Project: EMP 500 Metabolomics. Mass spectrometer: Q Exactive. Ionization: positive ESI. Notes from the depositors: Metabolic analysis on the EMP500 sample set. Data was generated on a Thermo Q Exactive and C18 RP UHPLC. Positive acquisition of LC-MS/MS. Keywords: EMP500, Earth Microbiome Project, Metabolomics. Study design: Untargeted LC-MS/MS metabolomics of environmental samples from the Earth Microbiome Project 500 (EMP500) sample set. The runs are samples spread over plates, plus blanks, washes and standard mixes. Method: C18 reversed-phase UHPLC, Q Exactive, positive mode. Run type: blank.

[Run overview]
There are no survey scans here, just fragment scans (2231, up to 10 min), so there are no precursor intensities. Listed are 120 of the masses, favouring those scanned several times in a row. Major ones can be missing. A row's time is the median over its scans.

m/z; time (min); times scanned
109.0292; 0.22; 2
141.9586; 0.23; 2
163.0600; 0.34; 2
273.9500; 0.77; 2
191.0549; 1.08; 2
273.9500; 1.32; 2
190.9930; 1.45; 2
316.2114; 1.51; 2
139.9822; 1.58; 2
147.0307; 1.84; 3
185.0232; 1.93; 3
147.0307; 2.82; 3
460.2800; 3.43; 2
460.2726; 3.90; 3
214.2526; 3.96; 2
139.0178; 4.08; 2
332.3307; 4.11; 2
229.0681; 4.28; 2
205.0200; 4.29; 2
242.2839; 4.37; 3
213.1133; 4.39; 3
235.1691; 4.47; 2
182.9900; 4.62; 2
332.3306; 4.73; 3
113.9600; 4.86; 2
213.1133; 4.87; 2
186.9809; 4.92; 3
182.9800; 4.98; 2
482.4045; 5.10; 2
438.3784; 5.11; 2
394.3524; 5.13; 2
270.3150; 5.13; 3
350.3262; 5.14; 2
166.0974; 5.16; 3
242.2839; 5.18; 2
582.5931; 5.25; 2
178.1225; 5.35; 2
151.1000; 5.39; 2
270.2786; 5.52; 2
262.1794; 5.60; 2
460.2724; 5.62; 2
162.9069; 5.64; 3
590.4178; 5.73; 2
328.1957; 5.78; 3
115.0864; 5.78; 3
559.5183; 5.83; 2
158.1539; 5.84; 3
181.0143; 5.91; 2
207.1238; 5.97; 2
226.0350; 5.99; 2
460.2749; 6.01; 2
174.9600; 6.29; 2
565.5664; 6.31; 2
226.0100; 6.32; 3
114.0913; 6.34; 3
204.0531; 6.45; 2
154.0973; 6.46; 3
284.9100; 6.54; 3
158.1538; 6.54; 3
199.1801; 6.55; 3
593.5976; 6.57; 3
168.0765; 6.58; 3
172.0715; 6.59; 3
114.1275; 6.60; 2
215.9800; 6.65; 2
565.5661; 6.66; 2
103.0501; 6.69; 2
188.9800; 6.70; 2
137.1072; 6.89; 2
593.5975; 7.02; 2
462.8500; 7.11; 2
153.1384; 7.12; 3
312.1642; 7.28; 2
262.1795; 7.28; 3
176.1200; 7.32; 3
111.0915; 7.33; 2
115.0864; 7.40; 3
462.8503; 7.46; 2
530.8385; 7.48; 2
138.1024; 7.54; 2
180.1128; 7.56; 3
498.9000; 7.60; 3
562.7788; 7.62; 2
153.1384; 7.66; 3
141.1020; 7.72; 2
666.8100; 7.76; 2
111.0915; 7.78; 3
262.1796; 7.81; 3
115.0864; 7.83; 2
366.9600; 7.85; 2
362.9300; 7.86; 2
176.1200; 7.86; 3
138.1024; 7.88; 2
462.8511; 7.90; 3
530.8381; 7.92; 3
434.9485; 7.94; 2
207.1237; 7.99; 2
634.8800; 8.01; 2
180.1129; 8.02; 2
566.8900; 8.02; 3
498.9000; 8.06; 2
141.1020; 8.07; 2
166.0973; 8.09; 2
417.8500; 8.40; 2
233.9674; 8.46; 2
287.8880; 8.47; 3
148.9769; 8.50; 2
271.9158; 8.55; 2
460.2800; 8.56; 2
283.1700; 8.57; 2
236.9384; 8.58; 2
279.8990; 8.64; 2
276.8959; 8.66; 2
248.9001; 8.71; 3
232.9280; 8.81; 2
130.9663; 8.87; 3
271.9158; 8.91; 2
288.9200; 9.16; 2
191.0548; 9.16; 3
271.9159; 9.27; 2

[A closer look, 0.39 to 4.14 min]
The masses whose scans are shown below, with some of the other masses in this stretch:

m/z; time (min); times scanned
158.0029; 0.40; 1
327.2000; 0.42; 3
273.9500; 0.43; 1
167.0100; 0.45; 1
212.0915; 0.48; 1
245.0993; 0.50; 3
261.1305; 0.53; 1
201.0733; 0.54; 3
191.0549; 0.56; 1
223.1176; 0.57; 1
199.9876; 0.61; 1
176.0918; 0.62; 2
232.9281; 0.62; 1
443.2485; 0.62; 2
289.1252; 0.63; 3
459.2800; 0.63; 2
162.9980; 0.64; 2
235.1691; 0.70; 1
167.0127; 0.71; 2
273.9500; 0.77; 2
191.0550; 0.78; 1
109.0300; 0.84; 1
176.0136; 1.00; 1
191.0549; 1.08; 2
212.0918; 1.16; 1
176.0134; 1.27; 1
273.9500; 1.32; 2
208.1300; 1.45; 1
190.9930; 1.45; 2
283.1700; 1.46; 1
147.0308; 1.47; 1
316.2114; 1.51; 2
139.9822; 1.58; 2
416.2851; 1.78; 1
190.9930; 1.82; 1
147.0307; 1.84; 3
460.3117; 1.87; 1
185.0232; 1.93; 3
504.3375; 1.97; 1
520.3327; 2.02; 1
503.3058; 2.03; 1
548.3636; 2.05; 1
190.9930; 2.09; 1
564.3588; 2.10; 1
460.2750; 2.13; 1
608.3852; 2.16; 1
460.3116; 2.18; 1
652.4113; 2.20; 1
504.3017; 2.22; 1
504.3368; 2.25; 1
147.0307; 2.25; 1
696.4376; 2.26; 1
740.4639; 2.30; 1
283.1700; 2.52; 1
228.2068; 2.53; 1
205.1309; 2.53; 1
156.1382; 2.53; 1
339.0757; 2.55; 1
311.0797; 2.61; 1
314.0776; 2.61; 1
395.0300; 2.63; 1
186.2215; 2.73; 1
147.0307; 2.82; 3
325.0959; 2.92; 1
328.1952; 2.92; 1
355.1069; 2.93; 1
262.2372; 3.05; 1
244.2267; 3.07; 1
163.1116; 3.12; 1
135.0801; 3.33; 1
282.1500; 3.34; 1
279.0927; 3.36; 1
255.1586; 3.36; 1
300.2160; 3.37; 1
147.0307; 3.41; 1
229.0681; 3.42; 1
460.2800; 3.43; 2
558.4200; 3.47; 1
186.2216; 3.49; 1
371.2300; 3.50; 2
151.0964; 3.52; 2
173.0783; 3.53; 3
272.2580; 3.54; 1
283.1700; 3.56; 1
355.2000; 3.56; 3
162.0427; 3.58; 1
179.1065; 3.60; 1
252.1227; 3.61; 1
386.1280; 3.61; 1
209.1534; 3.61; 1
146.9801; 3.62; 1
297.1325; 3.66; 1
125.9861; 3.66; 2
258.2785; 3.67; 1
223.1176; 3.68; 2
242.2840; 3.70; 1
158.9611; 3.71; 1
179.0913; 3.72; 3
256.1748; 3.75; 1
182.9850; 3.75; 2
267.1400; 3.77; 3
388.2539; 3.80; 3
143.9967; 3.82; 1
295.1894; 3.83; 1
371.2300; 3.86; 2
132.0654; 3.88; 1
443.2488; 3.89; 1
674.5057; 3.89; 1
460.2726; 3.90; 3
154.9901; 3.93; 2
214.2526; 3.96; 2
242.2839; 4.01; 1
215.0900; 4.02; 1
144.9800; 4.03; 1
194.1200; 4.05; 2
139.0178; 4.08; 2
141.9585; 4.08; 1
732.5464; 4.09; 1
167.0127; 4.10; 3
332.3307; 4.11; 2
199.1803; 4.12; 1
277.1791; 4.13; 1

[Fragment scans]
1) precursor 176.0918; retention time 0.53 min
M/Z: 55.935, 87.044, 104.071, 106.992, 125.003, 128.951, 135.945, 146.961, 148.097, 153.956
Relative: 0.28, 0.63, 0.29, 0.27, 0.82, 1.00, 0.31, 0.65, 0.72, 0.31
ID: Tentative composition C7H14NO4+. Much of the strong signal is not assigned to this ion.

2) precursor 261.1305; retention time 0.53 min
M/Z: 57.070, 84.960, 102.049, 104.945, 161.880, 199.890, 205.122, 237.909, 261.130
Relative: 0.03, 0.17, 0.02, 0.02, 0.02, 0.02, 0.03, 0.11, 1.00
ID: Composition C10H22NaO6+; not identified further. This ion alone may not settle the call.

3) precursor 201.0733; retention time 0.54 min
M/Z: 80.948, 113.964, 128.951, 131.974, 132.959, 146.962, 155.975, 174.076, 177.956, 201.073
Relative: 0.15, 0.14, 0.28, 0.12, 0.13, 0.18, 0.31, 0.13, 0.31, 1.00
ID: Reads as inorganic or metal-containing ion. Confidence 0.80.

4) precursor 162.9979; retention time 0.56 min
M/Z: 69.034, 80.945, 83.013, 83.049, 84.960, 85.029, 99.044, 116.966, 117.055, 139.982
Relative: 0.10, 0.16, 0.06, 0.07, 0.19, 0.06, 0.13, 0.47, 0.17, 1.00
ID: Reads as inorganic or metal-containing ion. A better scan would help confirm this. Confidence 0.78.

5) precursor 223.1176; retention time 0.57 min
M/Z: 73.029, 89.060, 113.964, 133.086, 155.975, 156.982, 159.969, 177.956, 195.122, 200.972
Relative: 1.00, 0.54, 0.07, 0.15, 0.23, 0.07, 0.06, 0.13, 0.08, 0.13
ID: Tentatively 2-[2-[2-(2-hydroxyethoxy)ethoxy]ethoxy]ethyl formate, O=COCCOCCOCCOCCO (C9H18O6, [M+H]+). Confidence 0.50.
Ranked candidates for C9H18O6 [M+H]+: 2-[2-[2-(2-hydroxyethoxy)ethoxy]ethoxy]ethyl formate, O=COCCOCCOCCOCCO (50%); none of these (50%)
Annotated peaks: 73.029 = C3H5O2+; 89.060 = C4H9O2+; 133.086 = C6H13O3+ (loss of C3H6O3); 195.122 = C8H19O5+ (loss of CO)

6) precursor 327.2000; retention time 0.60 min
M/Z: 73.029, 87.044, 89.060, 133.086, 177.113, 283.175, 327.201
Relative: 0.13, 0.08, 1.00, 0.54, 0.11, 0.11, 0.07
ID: Likely heptaethylene glycol, OCCOCCOCCOCCOCCOCCOCCO (C14H30O8, [M+H]+). Confidence 0.74.
Ranked candidates for C14H30O8 [M+H]+: heptaethylene glycol, OCCOCCOCCOCCOCCOCCOCCO (74%); none of these (26%)
Annotated peaks: 73.029 = C3H5O2+; 87.044 = C4H7O2+; 89.060 = C4H9O2+ from *CCOCCO; 133.086 = C6H13O3+ from *CCOCCOCCO; 177.113 = C8H17O4+ from *CCOCCOCCOCCO; 283.175 = C12H27O7+ (loss of C2H4O); 327.201 = precursor

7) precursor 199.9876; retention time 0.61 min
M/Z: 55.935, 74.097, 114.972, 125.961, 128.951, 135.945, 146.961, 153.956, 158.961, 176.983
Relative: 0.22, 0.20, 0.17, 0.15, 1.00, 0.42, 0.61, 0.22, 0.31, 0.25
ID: Reads as inorganic or metal-containing ion. Confidence 0.80.

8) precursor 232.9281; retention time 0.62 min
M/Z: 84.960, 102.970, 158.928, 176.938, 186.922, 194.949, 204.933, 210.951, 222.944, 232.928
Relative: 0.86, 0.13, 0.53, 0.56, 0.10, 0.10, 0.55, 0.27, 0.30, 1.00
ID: Reads as inorganic or metal-containing ion. Confidence 0.80.

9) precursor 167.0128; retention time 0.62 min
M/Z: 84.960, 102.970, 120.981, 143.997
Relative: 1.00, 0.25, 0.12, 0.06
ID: Reads as inorganic or metal-containing ion. Confidence 0.80.

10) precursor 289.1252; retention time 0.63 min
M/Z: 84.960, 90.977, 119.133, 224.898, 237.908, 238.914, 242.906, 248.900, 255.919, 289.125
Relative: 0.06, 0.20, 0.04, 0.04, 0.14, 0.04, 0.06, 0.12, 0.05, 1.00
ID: Tentative composition C11H22NaO7+. This ion alone may not settle the call.

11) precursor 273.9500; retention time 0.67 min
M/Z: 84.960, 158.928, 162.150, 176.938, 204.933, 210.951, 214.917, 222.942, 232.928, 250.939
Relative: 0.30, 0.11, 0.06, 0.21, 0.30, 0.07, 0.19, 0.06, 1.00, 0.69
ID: Reads as inorganic or metal-containing ion. Confidence 0.80.

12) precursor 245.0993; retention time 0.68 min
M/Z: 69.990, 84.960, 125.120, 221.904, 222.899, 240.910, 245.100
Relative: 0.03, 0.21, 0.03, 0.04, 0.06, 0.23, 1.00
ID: Composition C9H18NaO6+; not identified further. This ion alone may not settle the call.

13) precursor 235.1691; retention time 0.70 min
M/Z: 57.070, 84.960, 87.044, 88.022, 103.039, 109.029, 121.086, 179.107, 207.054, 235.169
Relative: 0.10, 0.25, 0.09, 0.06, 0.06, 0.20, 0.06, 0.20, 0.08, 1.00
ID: Composition C15H23O2+; not identified further. A better scan would help confirm this.

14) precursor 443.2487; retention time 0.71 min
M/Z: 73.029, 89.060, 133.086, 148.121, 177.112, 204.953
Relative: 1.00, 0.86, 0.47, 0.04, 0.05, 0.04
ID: Ion C19H39O11+, likely [M+H]+ of C19H38O11; structure open. Confidence 0.76.
Ranked candidates for C19H38O11 [M+H]+: O=COCCOCCOCCOCCOCCOCCOCCOCCOCCO (in silico) (17%); O=C(O)CCOCCOCCOCCOCCOCCOCCOCCOCCO (5%); none of these (78%)
Annotated peaks: 73.029 = C3H5O2+; 89.060 = C4H9O2+; 133.086 = C6H13O3+; 177.112 = C8H17O4+

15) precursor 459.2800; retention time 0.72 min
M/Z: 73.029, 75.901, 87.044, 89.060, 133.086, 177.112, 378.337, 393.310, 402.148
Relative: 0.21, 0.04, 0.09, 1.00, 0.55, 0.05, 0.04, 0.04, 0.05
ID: Tentatively decaethylene glycol, OCCOCCOCCOCCOCCOCCOCCOCCOCCOCCO (C20H42O11, [M+H]+). Confidence 0.66.
Ranked candidates for C20H42O11 [M+H]+: decaethylene glycol, OCCOCCOCCOCCOCCOCCOCCOCCOCCOCCO (66%); none of these (34%)
Annotated peaks: 73.029 = C3H5O2+; 87.044 = C4H7O2+; 89.060 = C4H9O2+; 133.086 = C6H13O3+; 177.112 = C8H17O4+

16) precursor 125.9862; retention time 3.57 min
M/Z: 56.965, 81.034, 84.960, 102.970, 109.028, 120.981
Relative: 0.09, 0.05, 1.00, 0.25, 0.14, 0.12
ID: Reads as calcium adduct ion (CaC3H4NO2+). Confidence 0.65.

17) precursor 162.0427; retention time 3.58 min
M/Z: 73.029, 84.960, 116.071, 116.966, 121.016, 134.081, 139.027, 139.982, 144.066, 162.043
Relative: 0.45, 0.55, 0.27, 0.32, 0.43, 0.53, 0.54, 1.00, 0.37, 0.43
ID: Not annotated.

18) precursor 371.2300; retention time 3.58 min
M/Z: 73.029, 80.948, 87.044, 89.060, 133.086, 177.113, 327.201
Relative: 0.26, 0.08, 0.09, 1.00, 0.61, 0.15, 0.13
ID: By mass alone: 133.086 C6H13O3+, 89.060 C4H9O2+, 87.044 C4H7O2+, 73.029 C3H5O2+.

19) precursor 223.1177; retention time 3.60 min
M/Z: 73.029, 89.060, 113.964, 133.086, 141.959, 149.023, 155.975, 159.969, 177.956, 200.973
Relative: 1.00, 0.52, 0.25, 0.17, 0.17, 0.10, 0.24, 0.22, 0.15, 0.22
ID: Tentatively 2-[2-[2-(2-hydroxyethoxy)ethoxy]ethoxy]ethyl formate, O=COCCOCCOCCOCCO (C9H18O6, [M+H]+). Confidence 0.51.
Ranked candidates for C9H18O6 [M+H]+: 2-[2-[2-(2-hydroxyethoxy)ethoxy]ethoxy]ethyl formate, O=COCCOCCOCCOCCO (51%); none of these (49%)
Annotated peaks: 73.029 = C3H5O2+; 89.060 = C4H9O2+; 133.086 = C6H13O3+ (loss of C3H6O3)

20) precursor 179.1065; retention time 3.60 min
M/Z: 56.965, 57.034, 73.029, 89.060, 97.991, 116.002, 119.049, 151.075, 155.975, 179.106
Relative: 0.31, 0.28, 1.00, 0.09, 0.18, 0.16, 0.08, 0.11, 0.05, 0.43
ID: Ion C11H15O2+, likely [M+H]+ of C11H14O2; structure open. Confidence 0.84.
Annotated peaks: 57.034 = C3H5O+; 73.029 = C3H5O2+; 119.049 = C8H7O+ (loss of C3H8O); 151.075 = C9H11O2+ (loss of C2H4); 179.106 = precursor

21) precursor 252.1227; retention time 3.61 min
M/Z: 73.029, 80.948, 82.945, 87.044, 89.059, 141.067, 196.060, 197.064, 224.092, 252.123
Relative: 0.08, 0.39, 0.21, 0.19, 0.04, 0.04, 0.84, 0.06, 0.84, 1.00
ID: Tentatively CCOC(=O)c1cc(C(=O)OCC)c(C)nc1C (C13H17NO4, [M+H]+). Confidence 0.64. Likely class: Pyridines and derivatives.
Ranked candidates: CCOC(=O)c1cc(C(=O)OCC)c(C)nc1C as [M+H]+ (64%); diethyl 1-ethylpyridin-1-ium-3,5-dicarboxylate, CCOC(=O)c1cc(C(=O)OCC)c[n+](CC)c1 as [M]+ (6%); none of these (30%)
Annotated peaks: 73.029 = C3H5O2+; 87.044 = C4H7O2+; 89.059 = C4H9O2+; 196.060 = C9H10NO4+ (loss of C4H8); 224.092 = C11H14NO4+ (loss of C2H4); 252.123 = precursor

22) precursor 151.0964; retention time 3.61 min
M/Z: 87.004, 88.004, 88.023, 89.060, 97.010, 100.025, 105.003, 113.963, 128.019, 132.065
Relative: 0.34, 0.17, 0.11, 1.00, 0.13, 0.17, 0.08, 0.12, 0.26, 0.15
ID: Likely Triethylene glycol, OCCOCCOCCO (C6H14O4, [M+H]+). Much of the strong signal is not assigned to this ion.

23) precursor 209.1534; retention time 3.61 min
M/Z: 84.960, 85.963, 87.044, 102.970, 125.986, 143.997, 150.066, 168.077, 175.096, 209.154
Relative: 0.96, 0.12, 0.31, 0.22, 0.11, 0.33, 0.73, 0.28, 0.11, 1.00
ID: Composition C13H21O2+; not identified further. A better scan would help confirm this. Much of the strong signal is not assigned to this ion.

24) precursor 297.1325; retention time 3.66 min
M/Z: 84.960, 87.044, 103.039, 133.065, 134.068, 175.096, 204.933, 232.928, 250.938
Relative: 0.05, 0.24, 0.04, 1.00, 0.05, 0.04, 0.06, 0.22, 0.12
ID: Ion C15H21O6+, likely [M+H]+ of C15H20O6; structure open. A better scan would help confirm this. Confidence 0.76.
Annotated peaks: 87.044 = C4H7O2+; 133.065 = C9H9O+

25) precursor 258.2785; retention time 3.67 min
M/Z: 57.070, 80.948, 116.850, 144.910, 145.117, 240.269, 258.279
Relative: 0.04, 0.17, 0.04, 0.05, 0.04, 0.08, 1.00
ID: Tentative composition C16H36NO+.

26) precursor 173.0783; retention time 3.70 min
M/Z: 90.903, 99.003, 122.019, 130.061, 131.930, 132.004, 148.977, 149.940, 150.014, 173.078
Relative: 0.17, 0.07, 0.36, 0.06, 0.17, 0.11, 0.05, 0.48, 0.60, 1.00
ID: Tentative composition C6H14NaO4+. A better scan would help confirm this. Much of the strong signal is not assigned to this ion.

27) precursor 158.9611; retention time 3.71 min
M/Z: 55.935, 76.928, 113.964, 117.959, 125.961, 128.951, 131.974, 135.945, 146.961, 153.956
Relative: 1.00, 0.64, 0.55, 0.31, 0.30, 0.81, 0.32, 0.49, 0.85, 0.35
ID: Reads as inorganic or metal-containing ion. Confidence 0.80.

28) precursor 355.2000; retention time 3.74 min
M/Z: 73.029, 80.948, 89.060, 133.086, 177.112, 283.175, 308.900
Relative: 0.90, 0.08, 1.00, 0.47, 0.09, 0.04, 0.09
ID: By mass alone: 89.060 C4H9O2+, 73.029 C3H5O2+. Formula candidates: C17H33NaO4P+ 0.20.

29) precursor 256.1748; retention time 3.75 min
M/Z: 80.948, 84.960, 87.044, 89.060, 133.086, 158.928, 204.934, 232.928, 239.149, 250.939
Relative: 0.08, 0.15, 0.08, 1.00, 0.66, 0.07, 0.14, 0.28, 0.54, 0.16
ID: [M+NH4]+ of C10H22O6; a weak lead is pentaethylene glycol, OCCOCCOCCOCCOCCO or something close to it. Confidence 0.59. Likely class: Organooxygen compounds.
Ranked candidates for C10H22O6 [M+NH4]+: pentaethylene glycol, OCCOCCOCCOCCOCCO (29%); none of these (71%)
Annotated peaks: 87.044 = C4H7O2+; 89.060 = C4H9O2+; 133.086 = C6H13O3+; 239.149 = C10H23O6+ (loss of NH3)

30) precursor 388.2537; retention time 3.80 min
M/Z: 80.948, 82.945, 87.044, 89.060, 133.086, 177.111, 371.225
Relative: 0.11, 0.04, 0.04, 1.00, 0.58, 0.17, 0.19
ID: Likely Octaethylene glycol, OCCOCCOCCOCCOCCOCCOCCOCCO (C16H34O9, [M+NH4]+). Confidence 0.89.
Ranked candidates for C16H34O9 [M+NH4]+: Octaethylene glycol, OCCOCCOCCOCCOCCOCCOCCOCCO (89%); none of these (11%)
Annotated peaks: 87.044 = C4H7O2+; 89.060 = C4H9O2+ from *CCOCCO; 133.086 = C6H13O3+ from *CCOCCOCCO; 177.111 = C8H17O4+ from *CCOCCOCCOCCO

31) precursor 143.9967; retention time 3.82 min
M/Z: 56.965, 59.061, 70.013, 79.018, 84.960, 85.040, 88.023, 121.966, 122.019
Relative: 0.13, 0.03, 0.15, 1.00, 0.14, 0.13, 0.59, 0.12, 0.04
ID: By mass alone: 79.018 C5H3O+.

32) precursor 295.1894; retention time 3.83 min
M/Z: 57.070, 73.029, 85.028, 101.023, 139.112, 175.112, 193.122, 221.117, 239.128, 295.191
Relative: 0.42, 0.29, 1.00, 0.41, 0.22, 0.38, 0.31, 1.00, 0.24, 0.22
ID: Ion C17H27O4+, likely [M+H]+ of C17H26O4; structure open. Confidence 0.86.
Annotated peaks: 57.070 = C4H9+; 73.029 = C3H5O2+; 85.028 = C4H5O2+; 101.023 = C4H5O3+; 139.112 = C9H15O+; 175.112 = C12H15O+; 193.122 = C12H17O2+; 221.117 = C13H17O3+ (loss of C4H10O); 239.128 = C13H19O4+ (loss of C4H8); 295.191 = precursor

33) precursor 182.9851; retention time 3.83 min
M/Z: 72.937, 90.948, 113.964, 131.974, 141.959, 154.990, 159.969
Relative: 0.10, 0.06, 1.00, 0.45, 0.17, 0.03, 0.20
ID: Reads as inorganic or metal-containing ion. Confidence 0.80.

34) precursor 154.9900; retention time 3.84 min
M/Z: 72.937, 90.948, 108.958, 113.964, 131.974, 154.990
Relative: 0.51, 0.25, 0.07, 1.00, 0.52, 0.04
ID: Reads as inorganic or metal-containing ion. Confidence 0.80.

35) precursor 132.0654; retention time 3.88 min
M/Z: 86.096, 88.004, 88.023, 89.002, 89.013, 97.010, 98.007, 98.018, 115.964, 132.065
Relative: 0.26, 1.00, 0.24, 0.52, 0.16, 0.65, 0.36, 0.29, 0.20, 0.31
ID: Tentative composition C5H10NO3+. This spectrum alone may not be enough to confirm it. Much of the strong signal is not assigned to this ion.

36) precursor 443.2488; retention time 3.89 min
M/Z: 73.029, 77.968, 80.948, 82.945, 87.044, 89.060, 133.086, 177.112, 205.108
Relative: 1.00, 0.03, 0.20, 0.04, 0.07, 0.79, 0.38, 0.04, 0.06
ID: Ion C19H39O11+, likely [M+H]+ of C19H38O11; structure open. Confidence 0.76.
Ranked candidates for C19H38O11 [M+H]+: O=COCCOCCOCCOCCOCCOCCOCCOCCOCCO (in silico) (17%); O=C(O)CCOCCOCCOCCOCCOCCOCCOCCOCCO (5%); none of these (78%)
Annotated peaks: 73.029 = C3H5O2+; 87.044 = C4H7O2+; 89.060 = C4H9O2+; 133.086 = C6H13O3+; 177.112 = C8H17O4+; 205.108 = C9H17O5+

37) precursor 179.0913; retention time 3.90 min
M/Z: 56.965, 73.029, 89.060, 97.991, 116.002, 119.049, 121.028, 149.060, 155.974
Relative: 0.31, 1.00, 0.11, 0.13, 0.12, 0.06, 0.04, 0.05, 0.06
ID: Tentative composition C7H15O5+. Confidence 0.63.
Ranked candidates for C7H14O5 [M+H]+: 2-[2-(2-hydroxyethoxy)ethoxy]ethyl formate, O=COCCOCCOCCO (40%); none of these (60%)
Annotated peaks: 73.029 = C3H5O2+; 89.060 = C4H9O2+ (loss of C3H6O3)

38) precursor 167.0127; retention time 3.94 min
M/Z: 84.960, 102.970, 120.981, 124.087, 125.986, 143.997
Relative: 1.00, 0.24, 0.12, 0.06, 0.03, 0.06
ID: Reads as inorganic or metal-containing ion. Confidence 0.80.

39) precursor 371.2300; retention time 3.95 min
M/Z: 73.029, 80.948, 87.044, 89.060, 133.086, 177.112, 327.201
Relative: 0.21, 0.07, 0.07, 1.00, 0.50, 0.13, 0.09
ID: By mass alone: 133.086 C6H13O3+, 89.060 C4H9O2+, 87.044 C4H7O2+, 73.029 C3H5O2+.

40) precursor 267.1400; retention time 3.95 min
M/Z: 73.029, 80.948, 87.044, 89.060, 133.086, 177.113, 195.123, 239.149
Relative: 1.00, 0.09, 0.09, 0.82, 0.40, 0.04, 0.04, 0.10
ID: By mass alone: 89.060 C4H9O2+, 87.044 C4H7O2+, 73.029 C3H5O2+.

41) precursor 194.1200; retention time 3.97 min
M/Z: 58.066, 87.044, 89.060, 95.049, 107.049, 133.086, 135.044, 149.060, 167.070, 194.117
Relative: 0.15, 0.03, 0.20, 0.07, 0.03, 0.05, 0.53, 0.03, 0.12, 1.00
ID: Ion C11H16NO2+, likely [M+H]+ of C11H15NO2; structure open. Confidence 0.86.
Annotated peaks: 58.066 = C3H8N+; 87.044 = C4H7O2+; 95.049 = C6H7O+ (loss of C5H9NO); 107.049 = C7H7O+ (loss of C4H9NO); 135.044 = C8H7O2+ (loss of C3H9N); 149.060 = C9H9O2+ (loss of C2H7N); 194.117 = precursor

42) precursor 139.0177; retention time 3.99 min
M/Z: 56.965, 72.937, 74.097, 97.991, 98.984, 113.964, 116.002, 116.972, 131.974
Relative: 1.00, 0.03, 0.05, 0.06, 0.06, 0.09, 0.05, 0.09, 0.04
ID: Reads as inorganic or metal-containing ion. Confidence 0.80.

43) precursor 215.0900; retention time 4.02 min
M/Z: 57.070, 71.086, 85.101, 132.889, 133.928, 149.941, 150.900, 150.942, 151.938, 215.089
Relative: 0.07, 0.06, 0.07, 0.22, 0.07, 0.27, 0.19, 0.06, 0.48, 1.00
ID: By mass alone: 85.101 C6H13+, 71.086 C5H11+, 57.070 C4H9+.

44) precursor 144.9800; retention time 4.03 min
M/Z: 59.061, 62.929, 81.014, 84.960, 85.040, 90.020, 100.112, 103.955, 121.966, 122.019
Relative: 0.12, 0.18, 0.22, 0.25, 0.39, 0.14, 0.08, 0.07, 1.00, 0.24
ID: Precursor loses C2H4O2 to 84.960.

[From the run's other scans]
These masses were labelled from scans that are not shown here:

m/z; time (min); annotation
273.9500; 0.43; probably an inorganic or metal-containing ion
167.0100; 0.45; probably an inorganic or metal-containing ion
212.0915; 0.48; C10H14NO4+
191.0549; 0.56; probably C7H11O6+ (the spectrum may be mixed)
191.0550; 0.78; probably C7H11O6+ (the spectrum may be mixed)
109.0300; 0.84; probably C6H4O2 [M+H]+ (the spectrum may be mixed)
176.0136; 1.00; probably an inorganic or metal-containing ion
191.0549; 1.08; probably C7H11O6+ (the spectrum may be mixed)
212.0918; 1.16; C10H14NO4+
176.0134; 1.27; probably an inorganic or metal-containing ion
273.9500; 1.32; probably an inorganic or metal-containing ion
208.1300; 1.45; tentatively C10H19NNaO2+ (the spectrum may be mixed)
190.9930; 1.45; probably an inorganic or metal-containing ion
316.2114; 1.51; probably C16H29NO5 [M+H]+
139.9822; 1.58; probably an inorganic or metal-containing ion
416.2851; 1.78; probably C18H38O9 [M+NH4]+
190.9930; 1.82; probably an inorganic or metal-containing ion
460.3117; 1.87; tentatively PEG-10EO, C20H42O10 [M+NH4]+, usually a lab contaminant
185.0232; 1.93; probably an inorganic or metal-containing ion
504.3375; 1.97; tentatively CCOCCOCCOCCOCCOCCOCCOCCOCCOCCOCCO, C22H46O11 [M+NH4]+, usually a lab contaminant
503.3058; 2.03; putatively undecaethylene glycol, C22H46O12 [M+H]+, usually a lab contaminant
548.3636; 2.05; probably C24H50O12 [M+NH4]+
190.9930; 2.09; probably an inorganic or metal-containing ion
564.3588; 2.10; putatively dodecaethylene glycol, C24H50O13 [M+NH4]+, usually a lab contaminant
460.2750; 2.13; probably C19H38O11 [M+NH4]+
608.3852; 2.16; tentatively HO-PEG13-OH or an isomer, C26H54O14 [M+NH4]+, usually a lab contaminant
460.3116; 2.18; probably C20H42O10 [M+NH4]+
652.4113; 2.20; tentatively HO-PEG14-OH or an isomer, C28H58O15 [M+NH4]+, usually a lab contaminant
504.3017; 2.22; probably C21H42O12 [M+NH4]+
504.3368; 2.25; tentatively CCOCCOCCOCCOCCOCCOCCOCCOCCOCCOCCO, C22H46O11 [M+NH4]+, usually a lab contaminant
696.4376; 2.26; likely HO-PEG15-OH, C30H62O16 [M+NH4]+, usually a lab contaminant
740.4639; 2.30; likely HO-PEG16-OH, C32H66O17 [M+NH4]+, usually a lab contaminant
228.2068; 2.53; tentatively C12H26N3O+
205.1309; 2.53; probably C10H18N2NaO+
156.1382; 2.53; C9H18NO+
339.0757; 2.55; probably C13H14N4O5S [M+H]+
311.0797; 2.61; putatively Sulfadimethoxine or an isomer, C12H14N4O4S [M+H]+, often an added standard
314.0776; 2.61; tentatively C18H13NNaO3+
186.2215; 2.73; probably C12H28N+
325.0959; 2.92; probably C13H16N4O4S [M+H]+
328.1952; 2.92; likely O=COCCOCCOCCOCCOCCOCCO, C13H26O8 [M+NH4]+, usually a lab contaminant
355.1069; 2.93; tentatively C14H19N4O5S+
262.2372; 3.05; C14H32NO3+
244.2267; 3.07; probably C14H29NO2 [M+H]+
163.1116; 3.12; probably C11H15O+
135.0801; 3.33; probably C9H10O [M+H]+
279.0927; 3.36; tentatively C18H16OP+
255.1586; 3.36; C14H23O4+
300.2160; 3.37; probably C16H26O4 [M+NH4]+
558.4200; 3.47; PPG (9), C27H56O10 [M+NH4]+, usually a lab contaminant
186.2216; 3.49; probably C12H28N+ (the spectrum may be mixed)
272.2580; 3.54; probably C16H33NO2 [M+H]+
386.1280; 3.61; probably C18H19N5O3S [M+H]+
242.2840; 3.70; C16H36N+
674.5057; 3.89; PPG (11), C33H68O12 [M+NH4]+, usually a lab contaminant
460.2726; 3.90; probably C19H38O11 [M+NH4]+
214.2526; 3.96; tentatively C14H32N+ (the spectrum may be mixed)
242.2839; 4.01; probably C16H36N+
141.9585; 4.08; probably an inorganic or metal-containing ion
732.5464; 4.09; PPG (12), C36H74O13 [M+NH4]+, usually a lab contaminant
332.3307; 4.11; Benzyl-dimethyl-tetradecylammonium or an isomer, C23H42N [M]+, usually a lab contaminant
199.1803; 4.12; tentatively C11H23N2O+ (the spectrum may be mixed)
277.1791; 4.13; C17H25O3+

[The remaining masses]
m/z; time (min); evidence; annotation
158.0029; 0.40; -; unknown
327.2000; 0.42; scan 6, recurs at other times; likely heptaethylene glycol, C14H30O8 [M+H]+, usually a lab contaminant (perhaps background, or a peak's tail)
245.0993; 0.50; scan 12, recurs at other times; probably C9H18NaO6+ (perhaps background, or a peak's tail)
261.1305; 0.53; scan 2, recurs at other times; probably C10H22NaO6+ (perhaps background, or a peak's tail)
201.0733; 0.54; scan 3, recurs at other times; probably an inorganic or metal-containing ion (perhaps background, or a peak's tail)
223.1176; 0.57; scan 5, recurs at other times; tentatively 2-[2-[2-(2-hydroxyethoxy)ethoxy]ethoxy]ethyl formate, C9H18O6 [M+H]+, usually a lab contaminant (perhaps background, or a peak's tail)
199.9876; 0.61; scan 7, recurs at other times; probably an inorganic or metal-containing ion (perhaps background, or a peak's tail)
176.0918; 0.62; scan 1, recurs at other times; tentatively C7H14NO4+ (the spectrum may be mixed) (perhaps background, or a peak's tail)
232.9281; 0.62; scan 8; probably an inorganic or metal-containing ion
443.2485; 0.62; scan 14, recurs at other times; probably C19H38O11 [M+H]+ (perhaps background, or a peak's tail)
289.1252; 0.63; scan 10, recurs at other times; tentatively C11H22NaO7+ (perhaps background, or a peak's tail)
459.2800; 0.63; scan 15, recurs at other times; tentatively decaethylene glycol, C20H42O11 [M+H]+, usually a lab contaminant (perhaps background, or a peak's tail)
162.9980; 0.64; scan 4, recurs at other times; probably an inorganic or metal-containing ion (perhaps background, or a peak's tail)
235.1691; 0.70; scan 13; probably C15H23O2+
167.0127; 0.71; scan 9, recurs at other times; probably an inorganic or metal-containing ion (perhaps background, or a peak's tail)
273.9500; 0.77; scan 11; probably an inorganic or metal-containing ion
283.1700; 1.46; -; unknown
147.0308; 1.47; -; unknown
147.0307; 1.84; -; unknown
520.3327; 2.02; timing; probably [M+NH4]+ of the molecule that gives 503.3058 (putatively undecaethylene glycol), usually a lab contaminant
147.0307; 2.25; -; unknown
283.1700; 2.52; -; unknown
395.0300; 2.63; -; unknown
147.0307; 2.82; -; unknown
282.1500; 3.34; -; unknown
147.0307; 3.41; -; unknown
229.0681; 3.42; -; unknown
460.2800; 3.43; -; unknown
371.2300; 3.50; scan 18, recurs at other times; unknown (perhaps background, or a peak's tail)
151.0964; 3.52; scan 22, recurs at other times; likely Triethylene glycol, C6H14O4 [M+H]+ (the spectrum may be mixed), usually a lab contaminant (perhaps background, or a peak's tail)
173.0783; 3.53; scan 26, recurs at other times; tentatively C6H14NaO4+ (the spectrum may be mixed) (perhaps background, or a peak's tail)
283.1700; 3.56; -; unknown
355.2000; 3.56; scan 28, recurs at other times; unknown (perhaps background, or a peak's tail)
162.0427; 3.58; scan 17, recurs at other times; unknown (perhaps background, or a peak's tail)
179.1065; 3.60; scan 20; probably C11H14O2 [M+H]+
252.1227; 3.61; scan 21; tentatively CCOC(=O)c1cc(C(=O)OCC)c(C)nc1C, C13H17NO4 [M+H]+
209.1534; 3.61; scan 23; probably C13H21O2+ (the spectrum may be mixed)
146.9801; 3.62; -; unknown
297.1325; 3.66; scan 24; probably C15H20O6 [M+H]+
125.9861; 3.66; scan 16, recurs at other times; probably a calcium adduct ion (perhaps background, or a peak's tail)
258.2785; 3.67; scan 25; tentatively C16H36NO+
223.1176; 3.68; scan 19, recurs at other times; tentatively 2-[2-[2-(2-hydroxyethoxy)ethoxy]ethoxy]ethyl formate, C9H18O6 [M+H]+, usually a lab contaminant (perhaps background, or a peak's tail)
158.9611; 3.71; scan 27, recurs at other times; probably an inorganic or metal-containing ion (perhaps background, or a peak's tail)
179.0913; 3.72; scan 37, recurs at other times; tentatively C7H15O5+ (perhaps background, or a peak's tail)
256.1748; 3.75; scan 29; tentatively pentaethylene glycol or an isomer, C10H22O6 [M+NH4]+, usually a lab contaminant
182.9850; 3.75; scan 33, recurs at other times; probably an inorganic or metal-containing ion (perhaps background, or a peak's tail)
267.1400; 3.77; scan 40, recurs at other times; unknown (perhaps background, or a peak's tail)
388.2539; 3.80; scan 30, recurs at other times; likely Octaethylene glycol, C16H34O9 [M+NH4]+, usually a lab contaminant (perhaps background, or a peak's tail)
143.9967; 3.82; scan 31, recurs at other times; unknown (perhaps background, or a peak's tail)
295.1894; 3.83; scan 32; probably C17H26O4 [M+H]+
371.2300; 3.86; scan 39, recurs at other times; unknown (perhaps background, or a peak's tail)
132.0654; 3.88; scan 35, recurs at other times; tentatively C5H10NO3+ (the spectrum may be mixed) (perhaps background, or a peak's tail)
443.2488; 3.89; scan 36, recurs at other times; probably C19H38O11 [M+H]+ (perhaps background, or a peak's tail)
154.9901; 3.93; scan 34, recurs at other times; probably an inorganic or metal-containing ion (perhaps background, or a peak's tail)
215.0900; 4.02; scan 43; unknown
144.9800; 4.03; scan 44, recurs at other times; unknown (perhaps background, or a peak's tail)
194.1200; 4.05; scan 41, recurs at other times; probably C11H15NO2 [M+H]+ (perhaps background, or a peak's tail)
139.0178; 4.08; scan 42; probably an inorganic or metal-containing ion
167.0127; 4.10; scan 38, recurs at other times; probably an inorganic or metal-containing ion (perhaps background, or a peak's tail)

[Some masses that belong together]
- At 2.03 min, 2 masses probably come from one molecule, putatively undecaethylene glycol (C22H46O12), usually a lab contaminant: 503.3058 [M+H]+ and 520.3327 [M+NH4]+.